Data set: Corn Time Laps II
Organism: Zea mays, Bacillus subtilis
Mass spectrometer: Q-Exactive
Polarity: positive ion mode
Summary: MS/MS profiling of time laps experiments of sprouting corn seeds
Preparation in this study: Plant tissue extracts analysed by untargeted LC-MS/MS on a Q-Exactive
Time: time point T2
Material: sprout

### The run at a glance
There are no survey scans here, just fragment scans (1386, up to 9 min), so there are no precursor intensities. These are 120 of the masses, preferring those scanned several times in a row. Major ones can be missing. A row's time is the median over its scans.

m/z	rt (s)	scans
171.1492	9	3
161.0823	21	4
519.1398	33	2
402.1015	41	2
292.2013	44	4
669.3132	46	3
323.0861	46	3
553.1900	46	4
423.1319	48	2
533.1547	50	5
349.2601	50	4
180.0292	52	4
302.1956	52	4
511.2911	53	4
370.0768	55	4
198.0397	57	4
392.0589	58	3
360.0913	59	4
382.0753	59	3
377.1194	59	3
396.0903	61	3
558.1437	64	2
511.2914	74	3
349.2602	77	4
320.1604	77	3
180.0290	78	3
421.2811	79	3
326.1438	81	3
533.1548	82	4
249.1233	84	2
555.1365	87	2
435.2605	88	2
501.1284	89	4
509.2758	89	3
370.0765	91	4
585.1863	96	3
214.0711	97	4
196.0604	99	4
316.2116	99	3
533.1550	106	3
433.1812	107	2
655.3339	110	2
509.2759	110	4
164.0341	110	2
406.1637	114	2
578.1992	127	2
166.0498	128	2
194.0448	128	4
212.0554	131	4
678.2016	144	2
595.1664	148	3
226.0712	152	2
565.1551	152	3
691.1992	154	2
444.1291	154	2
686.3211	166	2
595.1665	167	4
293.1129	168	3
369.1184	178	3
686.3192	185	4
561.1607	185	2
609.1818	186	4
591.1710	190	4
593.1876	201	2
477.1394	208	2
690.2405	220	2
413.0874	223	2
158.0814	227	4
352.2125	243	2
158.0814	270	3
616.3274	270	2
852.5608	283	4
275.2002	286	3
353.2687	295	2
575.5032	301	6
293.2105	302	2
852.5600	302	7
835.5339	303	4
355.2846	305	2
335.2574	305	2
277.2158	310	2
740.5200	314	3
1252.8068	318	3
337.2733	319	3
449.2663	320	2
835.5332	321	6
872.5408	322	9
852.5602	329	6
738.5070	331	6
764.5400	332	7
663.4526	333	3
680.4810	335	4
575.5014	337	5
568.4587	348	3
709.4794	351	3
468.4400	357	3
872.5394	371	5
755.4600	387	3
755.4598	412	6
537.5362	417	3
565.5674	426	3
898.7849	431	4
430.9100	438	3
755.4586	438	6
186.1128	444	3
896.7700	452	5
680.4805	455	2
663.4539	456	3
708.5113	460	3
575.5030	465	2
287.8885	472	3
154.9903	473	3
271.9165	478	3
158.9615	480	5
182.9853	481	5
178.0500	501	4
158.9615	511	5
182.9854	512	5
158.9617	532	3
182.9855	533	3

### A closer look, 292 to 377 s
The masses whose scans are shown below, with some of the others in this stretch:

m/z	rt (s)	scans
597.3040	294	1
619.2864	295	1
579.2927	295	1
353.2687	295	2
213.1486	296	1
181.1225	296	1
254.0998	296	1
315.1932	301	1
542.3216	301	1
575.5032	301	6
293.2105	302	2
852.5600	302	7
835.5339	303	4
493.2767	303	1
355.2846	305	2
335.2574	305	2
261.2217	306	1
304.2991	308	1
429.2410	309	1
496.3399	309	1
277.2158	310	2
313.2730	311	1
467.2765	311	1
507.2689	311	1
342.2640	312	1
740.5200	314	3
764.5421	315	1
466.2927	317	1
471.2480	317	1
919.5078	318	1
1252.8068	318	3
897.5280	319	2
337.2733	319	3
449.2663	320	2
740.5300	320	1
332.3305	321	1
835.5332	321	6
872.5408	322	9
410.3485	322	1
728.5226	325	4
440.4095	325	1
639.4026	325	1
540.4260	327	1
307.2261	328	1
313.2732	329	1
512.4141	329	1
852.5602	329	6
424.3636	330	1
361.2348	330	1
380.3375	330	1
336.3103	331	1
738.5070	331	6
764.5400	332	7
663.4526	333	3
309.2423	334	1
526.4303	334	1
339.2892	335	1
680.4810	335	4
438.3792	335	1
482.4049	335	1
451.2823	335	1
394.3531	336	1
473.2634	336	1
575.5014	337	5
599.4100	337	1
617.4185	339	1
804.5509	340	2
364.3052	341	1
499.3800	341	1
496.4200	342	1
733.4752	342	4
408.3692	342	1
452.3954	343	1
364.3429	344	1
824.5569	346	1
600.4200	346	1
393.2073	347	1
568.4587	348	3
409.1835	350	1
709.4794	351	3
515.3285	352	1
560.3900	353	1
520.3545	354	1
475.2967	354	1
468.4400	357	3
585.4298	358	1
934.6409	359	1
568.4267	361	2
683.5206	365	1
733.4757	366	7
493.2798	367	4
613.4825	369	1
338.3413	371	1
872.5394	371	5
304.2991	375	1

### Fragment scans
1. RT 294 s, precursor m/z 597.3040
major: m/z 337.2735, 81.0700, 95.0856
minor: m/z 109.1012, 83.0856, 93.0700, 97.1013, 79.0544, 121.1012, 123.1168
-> Tentatively the lipid LPI 18:2 (C27H49O12P, [M+H]+).
Peak assignments: 81.0700 C6H9+; 83.0856 C6H11+; 93.0700 C7H9+; 95.0856 C7H11+; 109.1012 C8H13+; 337.2735 C21H37O3+

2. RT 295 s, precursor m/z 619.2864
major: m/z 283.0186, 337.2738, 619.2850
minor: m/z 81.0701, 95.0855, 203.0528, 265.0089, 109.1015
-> Comes out with scan 1, and the two masses fit one molecule, C27H49O12P, as [M+H]+ there and [M+Na]+ here. [M+Na]+ of LPI 18:2, C27H49O12P.
Peak assignments: 81.0701 C6H9+; 95.0855 C7H11+; 109.1015 C8H13+; 203.0528 C6H12NaO6+; 265.0089 C6H11NaO8P+; 283.0186 C6H13NaO9P+; 337.2738 C21H37O3+; 619.2850 C27H49NaO12P+ (precursor)

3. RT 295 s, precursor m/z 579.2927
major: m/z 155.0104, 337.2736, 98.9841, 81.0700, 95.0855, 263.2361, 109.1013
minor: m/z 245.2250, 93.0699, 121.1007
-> Appears at about the same time as scan 1, and together they fit one molecule, C27H49O12P, as [M+H]+ there and [M+H-H2O]+ here. That would make the ion C27H48O11P+.
Peak assignments: 81.0700 C6H9+; 93.0699 C7H9+; 95.0855 C7H11+; 98.9841 H4O4P+; 109.1013 C8H13+; 121.1007 C9H13+; 155.0104 C3H8O5P+; 263.2361 C18H31O+; 337.2736 C21H37O3+

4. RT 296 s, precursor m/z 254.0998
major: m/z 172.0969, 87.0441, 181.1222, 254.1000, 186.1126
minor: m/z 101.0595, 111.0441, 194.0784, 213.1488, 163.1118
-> Tentatively 2-[acetyl(2-acetyloxyethyl)amino]ethyl acetate, CC(=O)OCCN(CCOC(C)=O)C(C)=O (C10H17NO5, [M+Na]+). Class: Carboxylic acids and derivatives.
Peak assignments: 87.0441 C4H7O2+; 101.0595 C5H9O2+; 111.0441 C6H7O2+; 172.0969 C8H14NO3+ (loss of C2H3NaO2); 186.1126 C9H16NO3+ (loss of CHNaO2); 194.0784 C8H13NNaO3+ (loss of C2H4O2); 254.1000 C10H17NNaO5+ (precursor)
Candidates for C10H17NO5 [M+Na]+, with the chance of each: 2-[acetyl(2-acetyloxyethyl)amino]ethyl acetate, CC(=O)OCCN(CCOC(C)=O)C(C)=O 0.64; none of these 0.36

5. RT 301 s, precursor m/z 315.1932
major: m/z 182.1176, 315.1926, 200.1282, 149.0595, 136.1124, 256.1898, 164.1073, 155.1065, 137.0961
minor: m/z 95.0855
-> Tentative composition C18H28NaO3+. Some main peaks are unassigned, so the spectrum may be mixed.

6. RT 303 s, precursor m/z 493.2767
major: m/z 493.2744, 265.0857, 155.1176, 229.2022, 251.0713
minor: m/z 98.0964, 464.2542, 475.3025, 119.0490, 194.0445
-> Candidate ion formulas, none certain: C23H37N6O6+ 0.15. By mass alone: 155.1176 C8H15N2O+, 98.0964 C6H12N+.

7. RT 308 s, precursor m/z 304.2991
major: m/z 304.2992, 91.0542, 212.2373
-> Benzododecinium, CCCCCCCCCCCC[N+](C)(C)Cc1ccccc1 or a close isomer (C21H38N, [M]+). Class: Benzene and substituted derivatives.
Peak assignments: 91.0542 C7H7+; 212.2373 C14H30N+ (loss of C7H8); 304.2992 C21H38N+ (precursor)

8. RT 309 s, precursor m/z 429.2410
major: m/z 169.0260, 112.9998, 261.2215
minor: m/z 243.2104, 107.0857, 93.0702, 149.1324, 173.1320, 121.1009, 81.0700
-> Tentative composition C22H38O6P+. This ion alone may not settle the call.
Peak assignments: 93.0702 C7H9+; 107.0857 C8H11+; 112.9998 CH6O4P+; 149.1324 C11H17+; 169.0260 C4H10O5P+; 243.2104 C18H27+; 261.2215 C18H29O+

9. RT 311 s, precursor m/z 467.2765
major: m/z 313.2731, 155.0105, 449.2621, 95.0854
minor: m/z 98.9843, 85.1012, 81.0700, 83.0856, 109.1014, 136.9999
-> Tentative composition C22H44O8P+. Class: Glycerophospholipids.
Peak assignments: 81.0700 C6H9+; 83.0856 C6H11+; 85.1012 C6H13+; 95.0854 C7H11+; 98.9843 H4O4P+; 155.0105 C3H8O5P+; 313.2731 C19H37O3+

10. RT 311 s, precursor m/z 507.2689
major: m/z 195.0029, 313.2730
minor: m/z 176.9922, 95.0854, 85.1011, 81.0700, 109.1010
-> Likely the lipid LPG 16:0 (C22H45O9P, [M+Na]+).
Peak assignments: 81.0700 C6H9+; 85.1011 C6H13+; 95.0854 C7H11+; 109.1010 C8H13+; 176.9922 C3H7NaO5P+; 195.0029 C3H9NaO6P+; 313.2730 C19H37O3+

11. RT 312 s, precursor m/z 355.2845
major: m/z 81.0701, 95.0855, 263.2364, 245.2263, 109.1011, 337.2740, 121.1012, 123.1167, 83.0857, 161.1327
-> Likely formula C21H38O4 ([M+H]+, ion C21H39O4+).
Peak assignments: 81.0701 C6H9+; 83.0857 C6H11+; 95.0855 C7H11+; 109.1011 C8H13+; 121.1012 C9H13+; 123.1167 C9H15+; 161.1327 C12H17+; 245.2263 C18H29+; 263.2364 C18H31O+ (loss of C3H8O3); 337.2740 C21H37O3+ (loss of H2O)

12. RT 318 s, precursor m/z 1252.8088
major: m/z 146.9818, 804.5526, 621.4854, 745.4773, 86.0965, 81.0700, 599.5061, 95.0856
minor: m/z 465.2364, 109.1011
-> By mass alone: 95.0856 C7H11+, 86.0965 C5H12N+, 81.0700 C6H9+.

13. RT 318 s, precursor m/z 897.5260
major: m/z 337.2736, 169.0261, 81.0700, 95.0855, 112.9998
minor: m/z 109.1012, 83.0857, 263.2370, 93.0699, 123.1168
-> Likely formula C22H41O7P ([2M+H]+, ion C44H83O14P2+). This ion alone may not settle the call.
Peak assignments: 81.0700 C6H9+; 83.0857 C6H11+; 95.0855 C7H11+; 109.1012 C8H13+; 112.9998 CH6O4P+; 169.0261 C4H10O5P+; 337.2736 C21H37O3+

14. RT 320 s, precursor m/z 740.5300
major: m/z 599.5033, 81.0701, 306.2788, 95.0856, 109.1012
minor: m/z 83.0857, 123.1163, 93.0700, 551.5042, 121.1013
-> Candidate ion formulas, none certain: C41H74NO10+ 0.83. The first would be C41H73NO10 as [M+H]+. If C41H74NO10+: assigned product ions: 599.5033 C39H67O4+, 551.5042 C35H67O4+, 306.2788 C20H36NO+, 123.1163 C9H15+, 121.1013 C9H13+, 109.1012 C8H13+, 95.0856 C7H11+, 93.0700 C7H9+, 83.0857 C6H11+, 81.0701 C6H9+.

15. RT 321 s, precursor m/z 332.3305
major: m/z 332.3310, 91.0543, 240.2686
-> Benzyl-dimethyl-tetradecylammonium, CCCCCCCCCCCCCC[N+](C)(C)Cc1ccccc1 or a close isomer (C23H42N, [M]+). Class: Benzene and substituted derivatives.
Peak assignments: 91.0543 C7H7+; 240.2686 C16H34N+ (loss of C7H8); 332.3310 C23H42N+ (precursor)

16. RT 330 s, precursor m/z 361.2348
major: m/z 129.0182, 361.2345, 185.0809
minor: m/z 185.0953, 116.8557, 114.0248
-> Tentative composition C20H34NaO4+.
Peak assignments: 129.0182 C5H5O4+; 185.0809 C9H13O4+; 185.0953 C13H13O+; 361.2345 C20H34NaO4+ (precursor)

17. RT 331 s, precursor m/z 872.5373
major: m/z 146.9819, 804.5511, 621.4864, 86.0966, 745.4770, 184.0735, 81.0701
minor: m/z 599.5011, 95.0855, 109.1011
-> By mass alone: 109.1011 C8H13+, 95.0855 C7H11+, 86.0966 C5H12N+, 81.0701 C6H9+.

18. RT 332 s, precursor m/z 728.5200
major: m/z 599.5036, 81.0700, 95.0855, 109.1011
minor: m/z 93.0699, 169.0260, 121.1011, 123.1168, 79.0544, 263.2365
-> [M+NH4]+ of C40H71O8P; probably CCCCCC=CCC=CCCCCCCCC(=O)OCC(COP(=O)(O)OC)OC(=O)CCCCCCCC=CCC=CCCCCC or a near isomer. Class: Glycerophospholipids.
Peak assignments: 79.0544 C6H7+; 81.0700 C6H9+; 93.0699 C7H9+; 95.0855 C7H11+; 109.1011 C8H13+; 121.1011 C9H13+; 123.1168 C9H15+; 169.0260 C4H10O5P+; 263.2365 C18H31O+; 599.5036 C39H67O4+

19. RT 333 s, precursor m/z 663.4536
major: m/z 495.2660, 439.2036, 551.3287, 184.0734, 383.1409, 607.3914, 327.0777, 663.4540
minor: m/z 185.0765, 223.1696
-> Candidate ion formulas, none certain: C42H64O4P+ 0.57. The first would be C42H63O4P as [M+H]+. If C42H64O4P+: assigned product ions: 607.3914 C38H56O4P+, 551.3287 C34H48O4P+, 495.2660 C30H40O4P+, 439.2036 C26H32O4P+, 383.1409 C22H24O4P+, 327.0777 C18H16O4P+. Neutral losses: C4H8 to 607.3914.

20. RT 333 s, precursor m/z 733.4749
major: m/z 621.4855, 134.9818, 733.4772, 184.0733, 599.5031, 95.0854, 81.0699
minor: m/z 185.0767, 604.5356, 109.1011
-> Tentatively CCCCCC=CCC=CCCCCCCCC(=O)OCC(COP(=O)(O)OC)OC(=O)CCCCCCCC=CCC=CCCCCC or a related isomer (C40H71O8P, [M+Na]+).
Peak assignments: 81.0699 C6H9+; 95.0854 C7H11+; 109.1011 C8H13+; 134.9818 CH5NaO4P+; 733.4772 C40H71NaO8P+ (precursor)

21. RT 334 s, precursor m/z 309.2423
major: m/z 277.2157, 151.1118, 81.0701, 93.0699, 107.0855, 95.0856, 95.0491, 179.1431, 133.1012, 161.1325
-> Likely the lipid FA 18:3;O methyl ester (C19H32O3, [M+H]+).
Peak assignments: 81.0701 C6H9+; 93.0699 C7H9+; 95.0491 C6H7O+; 95.0856 C7H11+; 107.0855 C8H11+; 133.1012 C10H13+; 151.1118 C10H15O+; 161.1325 C12H17+; 179.1431 C12H19O+; 277.2157 C18H29O2+ (loss of CH4O)

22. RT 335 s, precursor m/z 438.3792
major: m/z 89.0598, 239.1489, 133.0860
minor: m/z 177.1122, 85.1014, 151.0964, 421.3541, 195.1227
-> Likely formula C23H48O6 ([M+NH4]+, ion C23H52NO6+). Class: Organooxygen compounds.
Peak assignments: 85.1014 C6H13+; 151.0964 C6H15O4+; 195.1227 C8H19O5+; 239.1489 C10H23O6+; 421.3541 C23H49O6+ (loss of NH3)
Candidates for C23H48O6 [M+NH4]+, with the chance of each: 2-[2-[2-[2-(2-tridecoxyethoxy)ethoxy]ethoxy]ethoxy]ethanol, CCCCCCCCCCCCCOCCOCCOCCOCCOCCO 0.20; CCCCCCCCCCCC(C)OCCOCCOCCOCCOCCO (in silico) 0.11; none of these 0.69

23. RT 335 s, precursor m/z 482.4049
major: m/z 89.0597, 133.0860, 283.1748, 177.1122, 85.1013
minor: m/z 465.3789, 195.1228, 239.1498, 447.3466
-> Likely formula C25H52O7 ([M+NH4]+, ion C25H56NO7+). Class: Organooxygen compounds.
Peak assignments: 85.1013 C6H13+; 195.1228 C8H19O5+; 239.1498 C10H23O6+; 283.1748 C12H27O7+; 465.3789 C25H53O7+ (loss of NH3)
Candidates for C25H52O7 [M+NH4]+, with the chance of each: CCCCCCCCCCCCCOCCOCCOCCOCCOCCOCCO 0.27; CCCCCCCCCCCC(C)OCCOCCOCCOCCOCCOCCO (in silico) 0.08; none of these 0.65

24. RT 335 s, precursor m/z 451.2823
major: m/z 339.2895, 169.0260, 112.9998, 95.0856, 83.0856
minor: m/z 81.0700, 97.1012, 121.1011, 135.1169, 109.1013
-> Tentatively CCCCCCCCC=CCCCCCCCC(=O)OCC(O)COP(=O)(O)OC or a related isomer (C22H43O7P, [M+H]+). Class: Glycerophospholipids.
Peak assignments: 81.0700 C6H9+; 83.0856 C6H11+; 95.0856 C7H11+; 97.1012 C7H13+; 109.1013 C8H13+; 112.9998 CH6O4P+; 121.1011 C9H13+; 135.1169 C10H15+; 169.0260 C4H10O5P+; 339.2895 C21H39O3+

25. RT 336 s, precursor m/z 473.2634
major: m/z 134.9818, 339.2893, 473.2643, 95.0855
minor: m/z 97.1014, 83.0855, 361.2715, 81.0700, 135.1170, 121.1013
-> Appears at about the same time as scan 24, and the two masses fit one molecule, C22H43O7P, as [M+H]+ there and [M+Na]+ here. Tentatively CCCCCCCCC=CCCCCCCCC(=O)OCC(O)COP(=O)(O)OC or a related isomer (C22H43O7P, [M+Na]+). Class: Glycerophospholipids.
Peak assignments: 81.0700 C6H9+; 83.0855 C6H11+; 95.0855 C7H11+; 97.1014 C7H13+; 121.1013 C9H13+; 134.9818 CH5NaO4P+; 135.1170 C10H15+; 339.2893 C21H39O3+; 361.2715 C21H38NaO3+; 473.2643 C22H43NaO7P+ (precursor)
Candidates for C22H43O7P [M+Na]+, with the chance of each: CCCCCCCCC=CCCCCCCCC(=O)OCC(O)COP(=O)(O)OC 0.36; CCCCCCCCC=CCCCCCCCC(=O)OC(CO)COP(=O)(O)OC 0.16; none of these 0.48

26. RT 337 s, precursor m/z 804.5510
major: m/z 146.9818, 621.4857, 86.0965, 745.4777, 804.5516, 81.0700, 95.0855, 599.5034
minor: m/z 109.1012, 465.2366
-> Tentatively the lipid PC 36:4 (C44H80NO8P, [M+Na]+).
Peak assignments: 81.0700 C6H9+; 86.0965 C5H12N+; 95.0855 C7H11+; 109.1012 C8H13+; 146.9818 C2H5NaO4P+; 465.2366 C23H39NaO6P+; 745.4777 C41H71NaO8P+ (loss of C3H9N); 804.5516 C44H80NNaO8P+ (precursor)

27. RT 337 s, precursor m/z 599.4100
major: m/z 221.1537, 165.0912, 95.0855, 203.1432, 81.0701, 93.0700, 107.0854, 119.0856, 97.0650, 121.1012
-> Tentative composition C40H55O4+.
Peak assignments: 81.0701 C6H9+; 93.0700 C7H9+; 95.0855 C7H11+; 97.0650 C6H9O+; 107.0854 C8H11+; 119.0856 C9H11+; 121.1012 C9H13+; 165.0912 C10H13O2+; 203.1432 C14H19O+; 221.1537 C14H21O2+

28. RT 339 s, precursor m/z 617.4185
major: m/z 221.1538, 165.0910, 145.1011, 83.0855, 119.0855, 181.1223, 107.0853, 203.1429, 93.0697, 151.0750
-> Likely formula C40H56O5 ([M+H]+, ion C40H57O5+).
Peak assignments: 83.0855 C6H11+; 93.0697 C7H9+; 107.0853 C8H11+; 119.0855 C9H11+; 145.1011 C11H13+; 151.0750 C9H11O2+; 165.0910 C10H13O2+; 181.1223 C11H17O2+; 203.1429 C14H19O+; 221.1538 C14H21O2+

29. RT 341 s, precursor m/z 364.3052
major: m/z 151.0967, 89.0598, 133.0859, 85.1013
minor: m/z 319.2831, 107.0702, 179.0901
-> Tentatively 2-[2-(2-dodecoxyethoxy)ethoxy]ethyl formate, CCCCCCCCCCCCOCCOCCOCCOC=O or a related isomer (C19H38O5, [M+NH4]+).
Peak assignments: 85.1013 C6H13+; 107.0702 C4H11O3+; 151.0967 C6H15O4+

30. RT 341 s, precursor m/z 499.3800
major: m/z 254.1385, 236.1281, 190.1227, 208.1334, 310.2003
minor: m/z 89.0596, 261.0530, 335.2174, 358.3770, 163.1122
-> By mass alone: 163.1122 C11H15O+, 89.0596 C4H9O2+.

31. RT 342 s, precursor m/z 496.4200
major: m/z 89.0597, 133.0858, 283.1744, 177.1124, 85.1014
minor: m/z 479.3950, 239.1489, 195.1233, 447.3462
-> Likely formula C26H54O7 ([M+NH4]+, ion C26H58NO7+). Class: Organooxygen compounds.
Peak assignments: 85.1014 C6H13+; 283.1744 C12H27O7+; 479.3950 C26H55O7+ (loss of NH3)

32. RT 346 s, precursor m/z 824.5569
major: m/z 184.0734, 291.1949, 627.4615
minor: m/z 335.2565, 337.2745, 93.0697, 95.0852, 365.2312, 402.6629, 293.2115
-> By mass alone: 95.0852 C7H11+, 93.0697 C7H9+.

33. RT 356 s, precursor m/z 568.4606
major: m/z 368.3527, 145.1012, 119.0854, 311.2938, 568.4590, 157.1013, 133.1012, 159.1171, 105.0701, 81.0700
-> By mass alone: 159.1171 C12H15+, 157.1013 C12H13+, 145.1012 C11H13+, 133.1012 C10H13+, 119.0854 C9H11+, 105.0701 C8H9+, 81.0700 C6H9+.

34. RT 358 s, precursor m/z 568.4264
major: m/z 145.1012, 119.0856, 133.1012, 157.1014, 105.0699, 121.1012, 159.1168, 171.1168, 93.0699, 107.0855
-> Candidate ion formulas, none certain: C38H54N3O+ 0.39. By mass alone: 171.1168 C13H15+, 159.1168 C12H15+, 157.1014 C12H13+, 145.1012 C11H13+, 133.1012 C10H13+, 121.1012 C9H13+, 119.0856 C9H11+, 107.0855 C8H11+, 105.0699 C8H9+, 93.0699 C7H9+.

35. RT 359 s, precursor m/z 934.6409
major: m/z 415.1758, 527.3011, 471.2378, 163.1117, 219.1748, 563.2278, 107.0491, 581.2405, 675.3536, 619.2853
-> Likely CC(C)(C)c1cc(CCC(=O)OCC(CO)(COC(=O)CCc2cc(C(C)(C)C)c(O)c(C(C)(C)C)c2)COC(=O)CCc2cc(C(C)(C)C)c(O)c(C(C)(C)C)c2)cc(C(C)(C)C)c1O (C56H84O10, [M+NH4]+).
Peak assignments: 107.0491 C7H7O+ hydroxybenzyl; 163.1117 C11H15O+; 219.1748 C15H23O+; 415.1758 C23H27O7+; 471.2378 C27H35O7+; 527.3011 C31H43O7+; 581.2405 C32H37O10+
Candidates for C56H84O10 [M+NH4]+, with the chance of each: CC(C)(C)c1cc(CCC(=O)OCC(CO)(COC(=O)CCc2cc(C(C)(C)C)c(O)c(C(C)(C)C)c2)COC(=O)CCc2cc(C(C)(C)C)c(O)c(C(C)(C)C)c2)cc(C(C)(C)C)c1O 0.74; none of these 0.26

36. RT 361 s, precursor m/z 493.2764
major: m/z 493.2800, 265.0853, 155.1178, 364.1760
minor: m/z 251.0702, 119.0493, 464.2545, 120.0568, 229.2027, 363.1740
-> By mass alone: 155.1178 C8H15N2O+.

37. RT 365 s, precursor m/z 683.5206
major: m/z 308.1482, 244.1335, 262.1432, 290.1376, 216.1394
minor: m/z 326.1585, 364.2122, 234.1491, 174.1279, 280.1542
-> Tentative composition C38H71N2O8+.

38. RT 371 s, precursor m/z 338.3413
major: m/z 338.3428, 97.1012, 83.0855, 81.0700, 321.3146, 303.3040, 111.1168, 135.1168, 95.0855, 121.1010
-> Likely formula C22H43NO ([M+H]+, ion C22H44NO+). Class: Fatty Acyls.
Peak assignments: 81.0700 C6H9+; 83.0855 C6H11+; 95.0855 C7H11+; 97.1012 C7H13+; 111.1168 C8H15+; 121.1010 C9H13+; 135.1168 C10H15+; 303.3040 C22H39+ (loss of H2O + NH3); 321.3146 C22H41O+ (loss of NH3); 338.3428 C22H44NO+ (precursor)

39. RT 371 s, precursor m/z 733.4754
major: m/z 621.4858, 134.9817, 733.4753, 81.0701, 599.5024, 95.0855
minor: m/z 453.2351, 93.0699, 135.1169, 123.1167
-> Tentative composition C40H71NaO8P+. Class: Glycerophospholipids.
Peak assignments: 81.0701 C6H9+; 95.0855 C7H11+; 134.9817 CH5NaO4P+; 733.4753 C40H71NaO8P+ (precursor)

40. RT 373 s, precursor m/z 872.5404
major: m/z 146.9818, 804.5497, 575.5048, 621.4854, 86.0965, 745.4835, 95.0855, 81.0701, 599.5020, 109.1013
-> By mass alone: 109.1013 C8H13+, 95.0855 C7H11+, 86.0965 C5H12N+, 81.0701 C6H9+.

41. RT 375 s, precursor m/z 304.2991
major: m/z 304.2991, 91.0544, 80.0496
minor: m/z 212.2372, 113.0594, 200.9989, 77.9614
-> Tentatively Benzododecinium, CCCCCCCCCCCC[N+](C)(C)Cc1ccccc1 or a related isomer (C21H38N, [M]+).
Peak assignments: 80.0496 C5H6N+; 91.0544 C7H7+; 212.2372 C14H30N+ (loss of C7H8); 304.2991 C21H38N+ (precursor)

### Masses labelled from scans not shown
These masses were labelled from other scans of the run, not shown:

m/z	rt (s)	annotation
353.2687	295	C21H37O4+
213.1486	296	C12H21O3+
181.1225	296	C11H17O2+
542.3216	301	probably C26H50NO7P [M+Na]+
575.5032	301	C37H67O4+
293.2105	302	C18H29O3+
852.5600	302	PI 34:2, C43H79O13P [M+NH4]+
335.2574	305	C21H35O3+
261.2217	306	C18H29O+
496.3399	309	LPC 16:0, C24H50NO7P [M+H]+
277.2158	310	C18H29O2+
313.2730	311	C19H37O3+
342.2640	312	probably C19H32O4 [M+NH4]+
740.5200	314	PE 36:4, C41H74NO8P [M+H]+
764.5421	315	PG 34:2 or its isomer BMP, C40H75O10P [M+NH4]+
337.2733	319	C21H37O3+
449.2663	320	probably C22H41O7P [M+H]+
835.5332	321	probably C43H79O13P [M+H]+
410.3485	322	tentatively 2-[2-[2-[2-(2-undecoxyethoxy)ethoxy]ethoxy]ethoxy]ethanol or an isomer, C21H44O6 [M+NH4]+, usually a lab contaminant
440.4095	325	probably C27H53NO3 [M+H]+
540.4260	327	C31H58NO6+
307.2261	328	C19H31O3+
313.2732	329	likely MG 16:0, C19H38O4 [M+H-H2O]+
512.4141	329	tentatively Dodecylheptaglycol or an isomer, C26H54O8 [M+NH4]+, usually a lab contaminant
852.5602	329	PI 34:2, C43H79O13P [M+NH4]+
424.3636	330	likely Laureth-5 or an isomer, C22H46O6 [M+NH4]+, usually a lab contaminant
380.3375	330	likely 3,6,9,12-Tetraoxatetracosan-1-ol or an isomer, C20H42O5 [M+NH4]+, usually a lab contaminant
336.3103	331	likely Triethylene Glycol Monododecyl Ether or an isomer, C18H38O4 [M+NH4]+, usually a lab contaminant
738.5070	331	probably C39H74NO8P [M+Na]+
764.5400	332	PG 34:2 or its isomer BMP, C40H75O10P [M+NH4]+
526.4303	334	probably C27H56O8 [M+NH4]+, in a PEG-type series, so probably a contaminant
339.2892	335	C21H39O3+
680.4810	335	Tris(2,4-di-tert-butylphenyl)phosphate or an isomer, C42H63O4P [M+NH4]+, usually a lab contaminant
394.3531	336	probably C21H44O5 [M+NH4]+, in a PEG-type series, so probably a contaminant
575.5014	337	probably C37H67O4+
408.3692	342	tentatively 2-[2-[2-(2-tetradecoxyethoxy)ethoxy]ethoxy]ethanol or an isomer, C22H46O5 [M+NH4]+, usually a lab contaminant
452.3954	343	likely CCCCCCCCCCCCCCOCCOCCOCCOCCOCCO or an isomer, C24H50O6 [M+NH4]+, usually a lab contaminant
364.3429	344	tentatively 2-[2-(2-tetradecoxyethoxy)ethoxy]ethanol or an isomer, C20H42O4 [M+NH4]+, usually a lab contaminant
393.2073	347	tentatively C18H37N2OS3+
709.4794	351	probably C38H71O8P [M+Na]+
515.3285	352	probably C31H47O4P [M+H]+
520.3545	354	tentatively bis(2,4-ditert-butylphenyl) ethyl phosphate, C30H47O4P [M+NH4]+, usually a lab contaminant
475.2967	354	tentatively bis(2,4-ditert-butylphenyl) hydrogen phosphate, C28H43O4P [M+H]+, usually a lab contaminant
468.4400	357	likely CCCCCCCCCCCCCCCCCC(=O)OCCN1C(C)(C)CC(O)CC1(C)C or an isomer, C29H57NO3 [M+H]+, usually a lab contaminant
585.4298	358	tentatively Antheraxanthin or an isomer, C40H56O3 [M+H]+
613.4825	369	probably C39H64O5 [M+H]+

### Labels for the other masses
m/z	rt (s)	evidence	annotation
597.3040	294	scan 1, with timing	probably [M+H]+ of the molecule that gives 619.2864 (LPI 18:2)
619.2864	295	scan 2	LPI 18:2, C27H49O12P [M+Na]+
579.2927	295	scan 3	tentatively C27H48O11P+
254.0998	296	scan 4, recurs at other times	tentatively 2-[acetyl(2-acetyloxyethyl)amino]ethyl acetate, C10H17NO5 [M+Na]+, usually a lab contaminant (perhaps background, or a peak's tail)
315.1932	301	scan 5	tentatively C18H28NaO3+ (the spectrum may be mixed)
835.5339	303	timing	probably [M+H]+ of the molecule that gives 852.5600 (PI 34:2)
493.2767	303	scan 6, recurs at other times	not assigned (perhaps background, or a peak's tail)
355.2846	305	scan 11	probably C21H38O4 [M+H]+
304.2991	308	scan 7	Benzododecinium or an isomer, C21H38N [M]+, usually a lab contaminant
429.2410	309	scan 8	tentatively C22H38O6P+
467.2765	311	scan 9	tentatively C22H44O8P+
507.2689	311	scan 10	likely LPG 16:0, C22H45O9P [M+Na]+
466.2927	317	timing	probably [M+NH4]+ of the molecule that gives 449.2663 (C22H41O7P)
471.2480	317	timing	probably [M+Na]+ of the molecule that gives 449.2663 (C22H41O7P)
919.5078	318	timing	probably [2M+Na]+ of the molecule that gives 449.2663 (C22H41O7P)
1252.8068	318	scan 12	not assigned
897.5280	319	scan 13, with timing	probably [2M+H]+ of the molecule that gives 449.2663 (C22H41O7P)
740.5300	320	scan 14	not assigned
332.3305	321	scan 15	Benzyl-dimethyl-tetradecylammonium or an isomer, C23H42N [M]+, usually a lab contaminant
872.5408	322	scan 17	not assigned
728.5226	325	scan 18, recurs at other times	likely CCCCCC=CCC=CCCCCCCCC(=O)OCC(COP(=O)(O)OC)OC(=O)CCCCCCCC=CCC=CCCCCC or an isomer, C40H71O8P [M+NH4]+ (perhaps background, or a peak's tail)
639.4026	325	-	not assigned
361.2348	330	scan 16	tentatively C20H34NaO4+
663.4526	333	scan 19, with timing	probably [M+H]+ of the molecule that gives 680.4810 (Tris(2,4-di-tert-butylphenyl)phosphate or an isomer), usually a lab contaminant
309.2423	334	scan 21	likely FA 18:3;O methyl ester, C19H32O3 [M+H]+
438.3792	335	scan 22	probably C23H48O6 [M+NH4]+, in a PEG-type series, so probably a contaminant
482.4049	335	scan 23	probably C25H52O7 [M+NH4]+, in a PEG-type series, so probably a contaminant
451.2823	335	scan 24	tentatively CCCCCCCCC=CCCCCCCCC(=O)OCC(O)COP(=O)(O)OC or an isomer, C22H43O7P [M+H]+
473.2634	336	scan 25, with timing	probably [M+Na]+ of the molecule that gives 451.2823 (tentatively CCCCCCCCC=CCCCCCCCC(=O)OCC(O)COP(=O)(O)OC or an isomer)
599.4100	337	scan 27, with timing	probably [M+H-H2O]+ of the molecule that gives 617.4185 (C40H56O5)
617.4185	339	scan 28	probably C40H56O5 [M+H]+
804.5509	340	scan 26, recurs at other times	tentatively PC 36:4, C44H80NO8P [M+Na]+ (perhaps background, or a peak's tail)
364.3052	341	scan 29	tentatively 2-[2-(2-dodecoxyethoxy)ethoxy]ethyl formate or an isomer, C19H38O5 [M+NH4]+, usually a lab contaminant
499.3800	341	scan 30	not assigned
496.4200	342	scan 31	probably C26H54O7 [M+NH4]+
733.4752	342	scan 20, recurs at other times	tentatively CCCCCC=CCC=CCCCCCCCC(=O)OCC(COP(=O)(O)OC)OC(=O)CCCCCCCC=CCC=CCCCCC or an isomer, C40H71O8P [M+Na]+ (perhaps background, or a peak's tail)
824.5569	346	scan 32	not assigned
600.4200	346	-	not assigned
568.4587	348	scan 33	not assigned
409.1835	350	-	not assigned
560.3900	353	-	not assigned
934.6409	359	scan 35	likely CC(C)(C)c1cc(CCC(=O)OCC(CO)(COC(=O)CCc2cc(C(C)(C)C)c(O)c(C(C)(C)C)c2)COC(=O)CCc2cc(C(C)(C)C)c(O)c(C(C)(C)C)c2)cc(C(C)(C)C)c1O, C56H84O10 [M+NH4]+, usually a lab contaminant
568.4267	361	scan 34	not assigned
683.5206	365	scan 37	tentatively C38H71N2O8+
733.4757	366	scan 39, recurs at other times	tentatively C40H71NaO8P+ (perhaps background, or a peak's tail)
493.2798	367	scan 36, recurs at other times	not assigned (perhaps background, or a peak's tail)
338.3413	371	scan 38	probably C22H43NO [M+H]+
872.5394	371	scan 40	not assigned
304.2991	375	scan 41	tentatively Benzododecinium or an isomer, C21H38N [M]+, usually a lab contaminant

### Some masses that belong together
- At 295 s, 2 masses probably come from one molecule, LPI 18:2 (C27H49O12P): 619.2864 [M+Na]+ and 597.3040 [M+H]+.
- At 302 s, 2 masses probably come from one molecule, PI 34:2 (C43H79O13P): 852.5600 [M+NH4]+ and 835.5339 [M+H]+.
- At 320 s, 5 masses probably come from one molecule, C22H41O7P: 449.2663 [M+H]+, 471.2480 [M+Na]+, 466.2927 [M+NH4]+, 897.5280 [2M+H]+ and 919.5078 [2M+Na]+.
- At 335 s, 2 masses probably come from one molecule, Tris(2,4-di-tert-butylphenyl)phosphate or an isomer (C42H63O4P), usually a lab contaminant: 680.4810 [M+NH4]+ and 663.4526 [M+H]+.
- At 335 s, 2 masses probably come from one molecule, tentatively CCCCCCCCC=CCCCCCCCC(=O)OCC(O)COP(=O)(O)OC or an isomer (C22H43O7P): 451.2823 [M+H]+ and 473.2634 [M+Na]+.
- At 339 s, 2 masses probably come from one molecule, C40H56O5: 617.4185 [M+H]+ and 599.4100 [M+H-H2O]+.